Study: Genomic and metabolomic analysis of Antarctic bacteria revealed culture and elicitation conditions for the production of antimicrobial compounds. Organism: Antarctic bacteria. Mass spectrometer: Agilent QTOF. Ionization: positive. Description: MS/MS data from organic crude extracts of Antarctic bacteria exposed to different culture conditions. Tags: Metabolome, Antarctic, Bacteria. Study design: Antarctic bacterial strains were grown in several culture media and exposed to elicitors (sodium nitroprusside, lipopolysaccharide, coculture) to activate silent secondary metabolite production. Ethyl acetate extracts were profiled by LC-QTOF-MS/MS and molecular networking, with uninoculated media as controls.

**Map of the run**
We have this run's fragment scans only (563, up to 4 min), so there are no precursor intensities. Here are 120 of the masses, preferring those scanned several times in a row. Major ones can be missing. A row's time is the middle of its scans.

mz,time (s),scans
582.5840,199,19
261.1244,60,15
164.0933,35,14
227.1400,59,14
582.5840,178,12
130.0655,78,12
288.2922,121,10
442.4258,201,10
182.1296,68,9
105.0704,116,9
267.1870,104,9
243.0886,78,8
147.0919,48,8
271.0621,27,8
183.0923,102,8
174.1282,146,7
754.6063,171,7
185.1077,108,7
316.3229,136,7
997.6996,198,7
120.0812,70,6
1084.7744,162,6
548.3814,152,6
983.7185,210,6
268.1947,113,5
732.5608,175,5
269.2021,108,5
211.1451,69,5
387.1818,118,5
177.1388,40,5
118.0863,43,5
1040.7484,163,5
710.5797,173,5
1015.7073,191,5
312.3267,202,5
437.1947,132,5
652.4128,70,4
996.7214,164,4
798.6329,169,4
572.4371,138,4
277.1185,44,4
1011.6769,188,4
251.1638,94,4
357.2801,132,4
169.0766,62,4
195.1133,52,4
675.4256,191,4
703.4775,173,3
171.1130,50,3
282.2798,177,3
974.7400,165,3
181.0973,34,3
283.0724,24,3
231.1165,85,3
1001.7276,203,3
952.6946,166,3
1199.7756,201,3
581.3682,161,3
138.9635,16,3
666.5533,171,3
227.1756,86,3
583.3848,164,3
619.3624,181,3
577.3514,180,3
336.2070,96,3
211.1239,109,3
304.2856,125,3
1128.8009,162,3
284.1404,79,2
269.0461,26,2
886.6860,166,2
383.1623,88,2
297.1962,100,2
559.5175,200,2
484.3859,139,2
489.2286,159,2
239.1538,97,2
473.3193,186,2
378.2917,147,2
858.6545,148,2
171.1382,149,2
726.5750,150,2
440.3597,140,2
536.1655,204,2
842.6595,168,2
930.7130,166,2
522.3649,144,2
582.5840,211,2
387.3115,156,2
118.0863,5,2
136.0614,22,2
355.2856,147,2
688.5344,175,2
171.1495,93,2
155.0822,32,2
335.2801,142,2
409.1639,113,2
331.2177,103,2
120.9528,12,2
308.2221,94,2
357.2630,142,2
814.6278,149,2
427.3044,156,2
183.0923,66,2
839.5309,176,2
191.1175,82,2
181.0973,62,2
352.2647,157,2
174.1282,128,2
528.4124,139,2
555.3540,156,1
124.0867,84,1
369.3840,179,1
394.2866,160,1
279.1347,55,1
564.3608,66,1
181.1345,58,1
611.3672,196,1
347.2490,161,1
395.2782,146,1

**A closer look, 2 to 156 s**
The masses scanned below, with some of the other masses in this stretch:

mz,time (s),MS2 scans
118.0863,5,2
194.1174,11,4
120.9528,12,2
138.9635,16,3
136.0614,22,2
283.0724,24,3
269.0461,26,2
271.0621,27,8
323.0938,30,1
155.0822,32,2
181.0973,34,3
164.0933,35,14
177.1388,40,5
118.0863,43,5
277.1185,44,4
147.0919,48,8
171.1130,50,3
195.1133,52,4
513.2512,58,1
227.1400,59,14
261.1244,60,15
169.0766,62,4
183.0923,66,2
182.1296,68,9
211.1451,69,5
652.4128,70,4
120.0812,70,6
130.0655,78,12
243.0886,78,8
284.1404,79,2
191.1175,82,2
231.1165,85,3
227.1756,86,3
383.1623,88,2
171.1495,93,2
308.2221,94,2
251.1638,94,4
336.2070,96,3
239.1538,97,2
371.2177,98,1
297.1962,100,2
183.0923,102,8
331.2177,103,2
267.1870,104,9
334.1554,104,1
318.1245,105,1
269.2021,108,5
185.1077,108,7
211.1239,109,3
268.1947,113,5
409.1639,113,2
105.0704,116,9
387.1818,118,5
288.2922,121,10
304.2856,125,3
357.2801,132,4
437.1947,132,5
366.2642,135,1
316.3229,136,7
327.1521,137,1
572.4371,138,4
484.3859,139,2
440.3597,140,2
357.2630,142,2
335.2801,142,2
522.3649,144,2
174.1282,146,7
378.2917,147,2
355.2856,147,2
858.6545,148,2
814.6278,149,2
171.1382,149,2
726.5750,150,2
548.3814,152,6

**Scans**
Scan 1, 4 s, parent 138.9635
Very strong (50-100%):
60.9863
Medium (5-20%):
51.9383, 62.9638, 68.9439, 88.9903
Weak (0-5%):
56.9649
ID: Reads as inorganic or metal-containing ion. A better scan would help confirm this. Confidence 0.77.

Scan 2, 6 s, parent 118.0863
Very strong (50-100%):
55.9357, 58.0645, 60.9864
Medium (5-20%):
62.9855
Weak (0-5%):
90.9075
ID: Tentative composition C5H12NO2+. Some main peaks are unassigned, so the spectrum may be mixed.

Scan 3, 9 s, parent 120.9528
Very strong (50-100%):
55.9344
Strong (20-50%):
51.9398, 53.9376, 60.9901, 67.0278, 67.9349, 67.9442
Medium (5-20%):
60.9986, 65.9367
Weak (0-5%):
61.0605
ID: Reads as inorganic or metal-containing ion. A better scan would help confirm this. Confidence 0.78.

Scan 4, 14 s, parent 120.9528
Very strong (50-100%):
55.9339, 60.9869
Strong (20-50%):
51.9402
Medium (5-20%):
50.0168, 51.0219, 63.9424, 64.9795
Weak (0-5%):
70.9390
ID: Reads as inorganic or metal-containing ion. Confidence 0.80.

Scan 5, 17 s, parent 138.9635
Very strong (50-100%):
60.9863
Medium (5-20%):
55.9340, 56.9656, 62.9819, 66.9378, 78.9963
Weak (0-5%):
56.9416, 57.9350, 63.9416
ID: Reads as inorganic or metal-containing ion. Confidence 0.80.

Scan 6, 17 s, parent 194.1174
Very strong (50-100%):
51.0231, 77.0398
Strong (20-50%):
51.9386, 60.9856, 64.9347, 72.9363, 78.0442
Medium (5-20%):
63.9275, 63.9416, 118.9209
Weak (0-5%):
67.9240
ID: The ion is C11H16NO2+. Some main peaks are unassigned, so the spectrum may be mixed.

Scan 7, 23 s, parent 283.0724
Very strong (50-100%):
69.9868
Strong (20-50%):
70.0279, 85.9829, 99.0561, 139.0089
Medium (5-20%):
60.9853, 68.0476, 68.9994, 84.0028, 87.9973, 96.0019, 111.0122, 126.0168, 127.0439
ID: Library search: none. Candidate ion formulas, none certain: C12H15N2O4S+, score 0.17. Low-mass fragments fit 99.0561 C4H7N2O+, 70.0279 C3H4NO+.

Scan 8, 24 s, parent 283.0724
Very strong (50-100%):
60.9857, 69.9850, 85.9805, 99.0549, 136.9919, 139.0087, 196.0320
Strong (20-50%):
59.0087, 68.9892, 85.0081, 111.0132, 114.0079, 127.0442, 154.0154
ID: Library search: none. Formula: undetermined.

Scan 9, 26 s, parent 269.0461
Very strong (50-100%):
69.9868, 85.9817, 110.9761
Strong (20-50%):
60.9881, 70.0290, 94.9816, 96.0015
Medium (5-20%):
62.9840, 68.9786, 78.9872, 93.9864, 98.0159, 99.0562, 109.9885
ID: Reads as inorganic or metal-containing ion. Confidence 0.80.

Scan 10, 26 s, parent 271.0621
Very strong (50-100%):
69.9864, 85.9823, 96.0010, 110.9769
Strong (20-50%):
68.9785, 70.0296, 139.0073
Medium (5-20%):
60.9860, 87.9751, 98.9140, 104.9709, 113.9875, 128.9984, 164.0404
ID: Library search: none. Formula: undetermined. Low-mass fragments fit 70.0296 C3H4NO+.

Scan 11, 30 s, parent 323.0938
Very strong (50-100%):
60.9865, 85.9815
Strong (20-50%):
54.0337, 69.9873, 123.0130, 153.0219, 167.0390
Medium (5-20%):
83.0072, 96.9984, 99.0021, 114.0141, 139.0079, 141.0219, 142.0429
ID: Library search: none. Formula: undetermined. Low-mass fragments fit 54.0337 C3H4N+.

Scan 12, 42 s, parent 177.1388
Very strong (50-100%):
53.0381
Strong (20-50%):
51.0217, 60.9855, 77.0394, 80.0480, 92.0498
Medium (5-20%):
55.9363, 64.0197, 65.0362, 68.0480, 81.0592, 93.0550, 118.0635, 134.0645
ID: Ion C11H17N2+, likely [M+H]+ of C11H16N2; structure open. Confidence 0.88.
Assigned peaks: m/z 51.0217 C4H3+ | m/z 53.0381 C4H5+ | m/z 68.0480 C4H6N+ | m/z 77.0394 C6H5+ | m/z 80.0480 C5H6N+ loss of C6H11N | m/z 92.0498 C6H6N+ loss of C5H11N | m/z 118.0635 C8H8N+ loss of C3H9N

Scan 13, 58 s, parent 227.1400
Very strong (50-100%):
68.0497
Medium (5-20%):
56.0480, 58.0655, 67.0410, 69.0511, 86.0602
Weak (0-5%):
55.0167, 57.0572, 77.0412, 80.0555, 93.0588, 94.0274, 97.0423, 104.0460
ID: [M+H]+ of C11H18N2O3; a weak lead is cyclo(L-Leu-L-4-Hyp), CC(C)CC1NC(=O)C2CC(O)CN2C1=O or something close to it. Confidence 0.61.
Assigned peaks: m/z 56.0480 C3H6N+ | m/z 58.0655 C3H8N+ | m/z 68.0497 C4H6N+ | m/z 86.0602 C4H8NO+
Ranked candidates for C11H18N2O3 [M+H]+: cyclo(L-Leu-L-4-Hyp), CC(C)CC1NC(=O)C2CC(O)CN2C1=O, p=22% | CC(C)CC1NC(=O)C2C(O)CCN2C1=O, p=6% | CCC(C)C1NC(=O)C2CC(O)CN2C1=O, p=4% | CCC(C)C1NC(=O)C2C(O)CCN2C1=O, p=4% | other, p=64%

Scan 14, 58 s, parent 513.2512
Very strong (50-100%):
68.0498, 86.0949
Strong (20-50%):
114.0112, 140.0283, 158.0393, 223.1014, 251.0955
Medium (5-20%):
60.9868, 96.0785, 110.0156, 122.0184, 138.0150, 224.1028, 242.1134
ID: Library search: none. Formula: undetermined. Low-mass fragments fit 86.0949 C5H12N+, 68.0498 C4H6N+. Possible markers: 86.0949 (leucine or isoleucine immonium).

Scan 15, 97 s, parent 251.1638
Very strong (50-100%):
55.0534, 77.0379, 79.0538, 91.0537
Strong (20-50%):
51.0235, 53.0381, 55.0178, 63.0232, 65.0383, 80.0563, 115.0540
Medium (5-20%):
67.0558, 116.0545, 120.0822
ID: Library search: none. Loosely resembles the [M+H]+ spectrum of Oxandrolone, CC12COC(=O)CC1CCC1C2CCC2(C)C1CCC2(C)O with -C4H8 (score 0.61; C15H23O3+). Candidate ion formulas, none certain: C15H23O3+, score 0.59. Under C15H23O3+: assigned product ions: 115.0540 C9H7+, 91.0537 C7H7+, 79.0538 C6H7+, 77.0379 C6H5+, 65.0383 C5H5+, 63.0232 C5H3+, 55.0534 C4H7+, 55.0178 C3H3O+, 53.0381 C4H5+, 51.0235 C4H3+.

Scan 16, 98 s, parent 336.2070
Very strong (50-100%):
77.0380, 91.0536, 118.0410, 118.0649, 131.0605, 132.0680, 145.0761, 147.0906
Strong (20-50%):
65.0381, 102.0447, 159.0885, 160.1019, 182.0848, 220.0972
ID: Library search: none. Candidate ion formulas, none certain: C21H26N3O+, score 0.34. Low-mass fragments fit 118.0649 C8H8N+.

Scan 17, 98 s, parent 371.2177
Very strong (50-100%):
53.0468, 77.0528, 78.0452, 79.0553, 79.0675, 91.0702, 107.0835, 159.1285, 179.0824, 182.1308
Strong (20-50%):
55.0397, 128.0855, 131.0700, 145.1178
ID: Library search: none. Formula: undetermined. Low-mass fragments fit 79.0553 C6H7+.

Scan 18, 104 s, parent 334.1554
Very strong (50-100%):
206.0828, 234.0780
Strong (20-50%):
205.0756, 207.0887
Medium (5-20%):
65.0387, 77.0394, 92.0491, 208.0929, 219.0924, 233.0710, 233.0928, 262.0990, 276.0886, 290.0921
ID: Ion C20H20N3O2+, likely [M+H]+ of C20H19N3O2; structure open. Confidence 0.89.
Assigned peaks: m/z 65.0387 C5H5+ | m/z 77.0394 C6H5+ | m/z 92.0491 C6H6N+ | m/z 205.0756 C14H9N2+ | m/z 219.0924 C15H11N2+ | m/z 233.0710 C15H9N2O+ | m/z 262.0990 C16H12N3O+ loss of C4H8O | m/z 290.0921 C17H12N3O2+ loss of C3H8
Ranked candidates for C20H19N3O2 [M+H]+: Coumarin 7, CCN(CC)c1ccc2cc(-c3nc4ccccc4[nH]3)c(=O)oc2c1, p=47% | other, p=53%

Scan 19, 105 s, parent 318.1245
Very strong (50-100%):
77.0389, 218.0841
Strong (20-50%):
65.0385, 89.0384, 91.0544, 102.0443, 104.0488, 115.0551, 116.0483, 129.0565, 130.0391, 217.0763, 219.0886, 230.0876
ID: Tentative composition C19H21KNO+. This ion alone may not settle the call.

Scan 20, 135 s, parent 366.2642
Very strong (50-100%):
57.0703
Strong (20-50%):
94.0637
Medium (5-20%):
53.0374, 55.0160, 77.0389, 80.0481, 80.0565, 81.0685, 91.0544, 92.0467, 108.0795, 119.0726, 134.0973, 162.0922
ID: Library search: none. Candidate ion formulas, none certain: C21H36NO4+, score 0.56; C18H40NO4S+, score 0.12. Under C21H36NO4+: peaks explained: 162.0922 C10H12NO+, 134.0973 C9H12N+, 108.0795 C7H10N+, 94.0637 C6H8N+, 91.0544 C7H7+, 81.0685 C6H9+, 80.0481 C5H6N+, 77.0389 C6H5+, 57.0703 C4H9+, 55.0160 C3H3O+, 53.0374 C4H5+.

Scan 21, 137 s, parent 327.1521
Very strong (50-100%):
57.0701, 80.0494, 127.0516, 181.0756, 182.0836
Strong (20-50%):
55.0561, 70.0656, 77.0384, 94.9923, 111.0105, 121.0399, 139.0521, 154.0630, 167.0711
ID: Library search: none. Formula: undetermined. Low-mass fragments fit 80.0494 C5H6N+, 77.0384 C6H5+, 70.0656 C4H8N+, 57.0701 C4H9+. Possible markers: 70.0656 (proline immonium).

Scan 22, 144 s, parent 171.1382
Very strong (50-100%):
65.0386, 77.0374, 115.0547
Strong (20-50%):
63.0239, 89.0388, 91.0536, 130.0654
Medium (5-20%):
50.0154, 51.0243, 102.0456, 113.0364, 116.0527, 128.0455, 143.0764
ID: Ion C10H19O2+, likely [M+H]+ of C10H18O2; structure open. Confidence 0.94.
Assigned peaks: m/z 51.0243 C4H3+ | m/z 63.0239 C5H3+ | m/z 65.0386 C5H5+ | m/z 77.0374 C6H5+ | m/z 91.0536 C7H7+
Ranked candidates for C10H18O2 [M+H]+: 2-exo-hydroxy-1,8-cineole, CC1(C)OC2(C)CCC1CC2O, p=5% | gamma-Decalactone, CCCCCCC1CCC(=O)O1, p=5% | 8-hydroxy-3-methylnon-2-en-4-one, CC=C(C)C(=O)CCCC(C)O, p=3% | C=CC1(C)CCC(C(C)(C)O)O1, p=3% | other, p=84%

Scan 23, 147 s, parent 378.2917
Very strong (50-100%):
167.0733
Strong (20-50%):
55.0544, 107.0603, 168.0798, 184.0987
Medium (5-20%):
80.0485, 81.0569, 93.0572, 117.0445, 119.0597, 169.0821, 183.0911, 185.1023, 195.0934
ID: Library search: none. Formula: undetermined. Low-mass fragments fit 55.0544 C4H7+.

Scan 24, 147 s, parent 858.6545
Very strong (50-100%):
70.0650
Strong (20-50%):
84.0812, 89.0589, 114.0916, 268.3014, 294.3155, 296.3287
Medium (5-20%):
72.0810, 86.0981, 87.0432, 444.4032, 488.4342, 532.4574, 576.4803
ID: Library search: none. Formula: undetermined. Low-mass fragments fit 89.0589 C4H9O2+, 87.0432 C4H7O2+, 84.0812 C5H10N+, 72.0810 C4H10N+, 70.0650 C4H8N+. Possible markers: 89.0589 (polyethylene glycol unit), 84.0812 (lysine or pipecolate immonium), 70.0650 (proline immonium).

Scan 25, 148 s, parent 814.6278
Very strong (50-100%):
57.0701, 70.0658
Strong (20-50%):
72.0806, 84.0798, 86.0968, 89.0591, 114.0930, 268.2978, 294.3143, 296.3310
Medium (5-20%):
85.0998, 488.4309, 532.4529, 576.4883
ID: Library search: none. Formula: undetermined. Low-mass fragments fit 89.0591 C4H9O2+, 86.0968 C5H12N+, 85.0998 C6H13+, 84.0798 C5H10N+, 72.0806 C4H10N+, 70.0658 C4H8N+, 57.0701 C4H9+. Possible markers: 89.0591 (polyethylene glycol unit), 86.0968 (leucine or isoleucine immonium), 84.0798 (lysine or pipecolate immonium).

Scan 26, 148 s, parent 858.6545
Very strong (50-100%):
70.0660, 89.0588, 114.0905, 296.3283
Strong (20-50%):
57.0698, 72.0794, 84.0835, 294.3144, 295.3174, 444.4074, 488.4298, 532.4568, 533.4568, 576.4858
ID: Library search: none. Formula: undetermined. Low-mass fragments fit 89.0588 C4H9O2+, 72.0794 C4H10N+, 70.0660 C4H8N+, 57.0698 C4H9+. Possible markers: 89.0588 (polyethylene glycol unit), 70.0660 (proline immonium).

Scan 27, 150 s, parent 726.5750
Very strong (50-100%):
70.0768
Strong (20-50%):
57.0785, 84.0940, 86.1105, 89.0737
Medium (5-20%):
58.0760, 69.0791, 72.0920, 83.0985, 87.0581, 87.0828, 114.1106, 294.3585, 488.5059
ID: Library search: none. Formula: undetermined.

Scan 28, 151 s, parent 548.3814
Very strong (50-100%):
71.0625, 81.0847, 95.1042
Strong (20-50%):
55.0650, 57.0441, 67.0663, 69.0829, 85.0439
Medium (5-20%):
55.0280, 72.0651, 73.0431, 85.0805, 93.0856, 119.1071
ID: Tentative composition C28H54NO9+. A better scan would help confirm this. Some main peaks are unassigned, so the spectrum may be mixed.

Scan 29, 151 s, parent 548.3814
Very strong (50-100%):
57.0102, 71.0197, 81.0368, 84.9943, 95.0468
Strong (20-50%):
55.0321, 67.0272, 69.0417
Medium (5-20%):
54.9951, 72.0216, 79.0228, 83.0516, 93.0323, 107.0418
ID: Tentative composition C28H54NO9+. A better scan would help confirm this. Some main peaks are unassigned, so the spectrum may be mixed.

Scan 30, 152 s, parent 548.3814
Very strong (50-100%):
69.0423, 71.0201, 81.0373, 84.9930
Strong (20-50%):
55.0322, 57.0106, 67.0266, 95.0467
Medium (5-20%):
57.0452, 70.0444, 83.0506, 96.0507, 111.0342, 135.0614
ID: Tentative composition C28H54NO9+. A better scan would help confirm this. Some main peaks are unassigned, so the spectrum may be mixed.

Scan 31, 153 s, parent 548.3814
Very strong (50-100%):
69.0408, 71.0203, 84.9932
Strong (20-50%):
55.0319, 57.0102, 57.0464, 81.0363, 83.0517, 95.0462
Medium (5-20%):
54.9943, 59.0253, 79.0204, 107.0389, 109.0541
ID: Tentative composition C28H54NO9+. A better scan would help confirm this. Some main peaks are unassigned, so the spectrum may be mixed.

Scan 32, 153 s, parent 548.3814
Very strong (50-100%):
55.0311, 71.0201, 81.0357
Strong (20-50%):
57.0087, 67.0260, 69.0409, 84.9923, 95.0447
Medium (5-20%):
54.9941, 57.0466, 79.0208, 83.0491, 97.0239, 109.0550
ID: Tentative composition C28H54NO9+. A better scan would help confirm this. Some main peaks are unassigned, so the spectrum may be mixed.

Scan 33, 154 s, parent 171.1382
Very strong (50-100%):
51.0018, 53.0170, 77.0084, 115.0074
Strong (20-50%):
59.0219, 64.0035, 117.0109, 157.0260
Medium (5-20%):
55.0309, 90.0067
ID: Tentative composition C10H19O2+. A better scan would help confirm this. Some main peaks are unassigned, so the spectrum may be mixed.

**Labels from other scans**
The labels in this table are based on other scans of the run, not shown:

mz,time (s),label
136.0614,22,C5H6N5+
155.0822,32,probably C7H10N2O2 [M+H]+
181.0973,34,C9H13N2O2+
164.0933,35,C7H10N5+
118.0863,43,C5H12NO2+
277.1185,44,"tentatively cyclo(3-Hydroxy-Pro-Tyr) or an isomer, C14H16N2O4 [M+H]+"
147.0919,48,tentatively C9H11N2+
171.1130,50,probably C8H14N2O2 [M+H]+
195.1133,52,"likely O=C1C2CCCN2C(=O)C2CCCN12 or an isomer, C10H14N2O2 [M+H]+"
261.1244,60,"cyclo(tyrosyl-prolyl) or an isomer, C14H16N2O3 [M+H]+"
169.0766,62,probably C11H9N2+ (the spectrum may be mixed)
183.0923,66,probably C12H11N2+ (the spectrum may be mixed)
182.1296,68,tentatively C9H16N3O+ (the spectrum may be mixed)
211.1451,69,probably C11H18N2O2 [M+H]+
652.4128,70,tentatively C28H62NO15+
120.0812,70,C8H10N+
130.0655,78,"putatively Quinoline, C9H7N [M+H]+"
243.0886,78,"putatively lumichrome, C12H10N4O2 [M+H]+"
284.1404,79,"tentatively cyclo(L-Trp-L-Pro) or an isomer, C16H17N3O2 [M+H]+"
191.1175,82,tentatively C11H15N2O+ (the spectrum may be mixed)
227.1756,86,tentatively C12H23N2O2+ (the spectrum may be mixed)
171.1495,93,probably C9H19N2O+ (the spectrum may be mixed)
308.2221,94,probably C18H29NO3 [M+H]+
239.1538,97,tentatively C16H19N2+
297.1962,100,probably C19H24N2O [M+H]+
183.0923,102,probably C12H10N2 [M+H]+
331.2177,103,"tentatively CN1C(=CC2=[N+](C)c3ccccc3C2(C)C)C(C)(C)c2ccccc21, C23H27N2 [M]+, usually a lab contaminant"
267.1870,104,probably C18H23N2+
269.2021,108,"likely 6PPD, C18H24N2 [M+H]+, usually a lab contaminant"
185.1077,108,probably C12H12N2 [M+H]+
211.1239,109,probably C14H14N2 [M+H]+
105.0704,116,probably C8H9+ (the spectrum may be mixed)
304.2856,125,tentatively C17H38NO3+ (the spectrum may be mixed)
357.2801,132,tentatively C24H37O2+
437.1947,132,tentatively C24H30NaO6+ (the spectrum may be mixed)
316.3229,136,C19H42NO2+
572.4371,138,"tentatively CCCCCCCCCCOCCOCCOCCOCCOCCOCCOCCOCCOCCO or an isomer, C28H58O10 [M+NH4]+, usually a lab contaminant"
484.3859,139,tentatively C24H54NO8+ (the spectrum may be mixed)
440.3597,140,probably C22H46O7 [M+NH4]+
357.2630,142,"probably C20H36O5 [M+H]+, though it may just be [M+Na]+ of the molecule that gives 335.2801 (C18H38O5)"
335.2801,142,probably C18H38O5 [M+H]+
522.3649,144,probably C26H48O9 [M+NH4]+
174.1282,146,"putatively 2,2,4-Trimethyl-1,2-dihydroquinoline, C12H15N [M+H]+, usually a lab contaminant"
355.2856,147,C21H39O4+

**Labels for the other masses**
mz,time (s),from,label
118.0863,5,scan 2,tentatively C5H12NO2+ (the spectrum may be mixed)
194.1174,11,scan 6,probably C11H16NO2+ (the spectrum may be mixed)
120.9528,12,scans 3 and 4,probably an inorganic or metal-containing ion
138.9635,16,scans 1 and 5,probably an inorganic or metal-containing ion
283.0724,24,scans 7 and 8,unknown
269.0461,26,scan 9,probably an inorganic or metal-containing ion
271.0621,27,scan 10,unknown
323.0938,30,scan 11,unknown
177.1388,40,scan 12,probably C11H16N2 [M+H]+
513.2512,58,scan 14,unknown
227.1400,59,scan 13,"tentatively cyclo(L-Leu-L-4-Hyp) or an isomer, C11H18N2O3 [M+H]+"
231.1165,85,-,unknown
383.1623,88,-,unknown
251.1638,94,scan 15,unknown
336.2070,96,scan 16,unknown
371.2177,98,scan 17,unknown
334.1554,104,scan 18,probably C20H19N3O2 [M+H]+
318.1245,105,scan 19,tentatively C19H21KNO+
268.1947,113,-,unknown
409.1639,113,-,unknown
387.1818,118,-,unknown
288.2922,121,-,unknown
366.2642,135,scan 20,unknown
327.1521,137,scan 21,unknown
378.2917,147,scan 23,unknown
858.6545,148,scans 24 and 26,unknown
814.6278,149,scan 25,unknown
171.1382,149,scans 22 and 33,probably C10H18O2 [M+H]+
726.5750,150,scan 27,unknown
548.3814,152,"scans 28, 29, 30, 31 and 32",tentatively C28H54NO9+ (the spectrum may be mixed)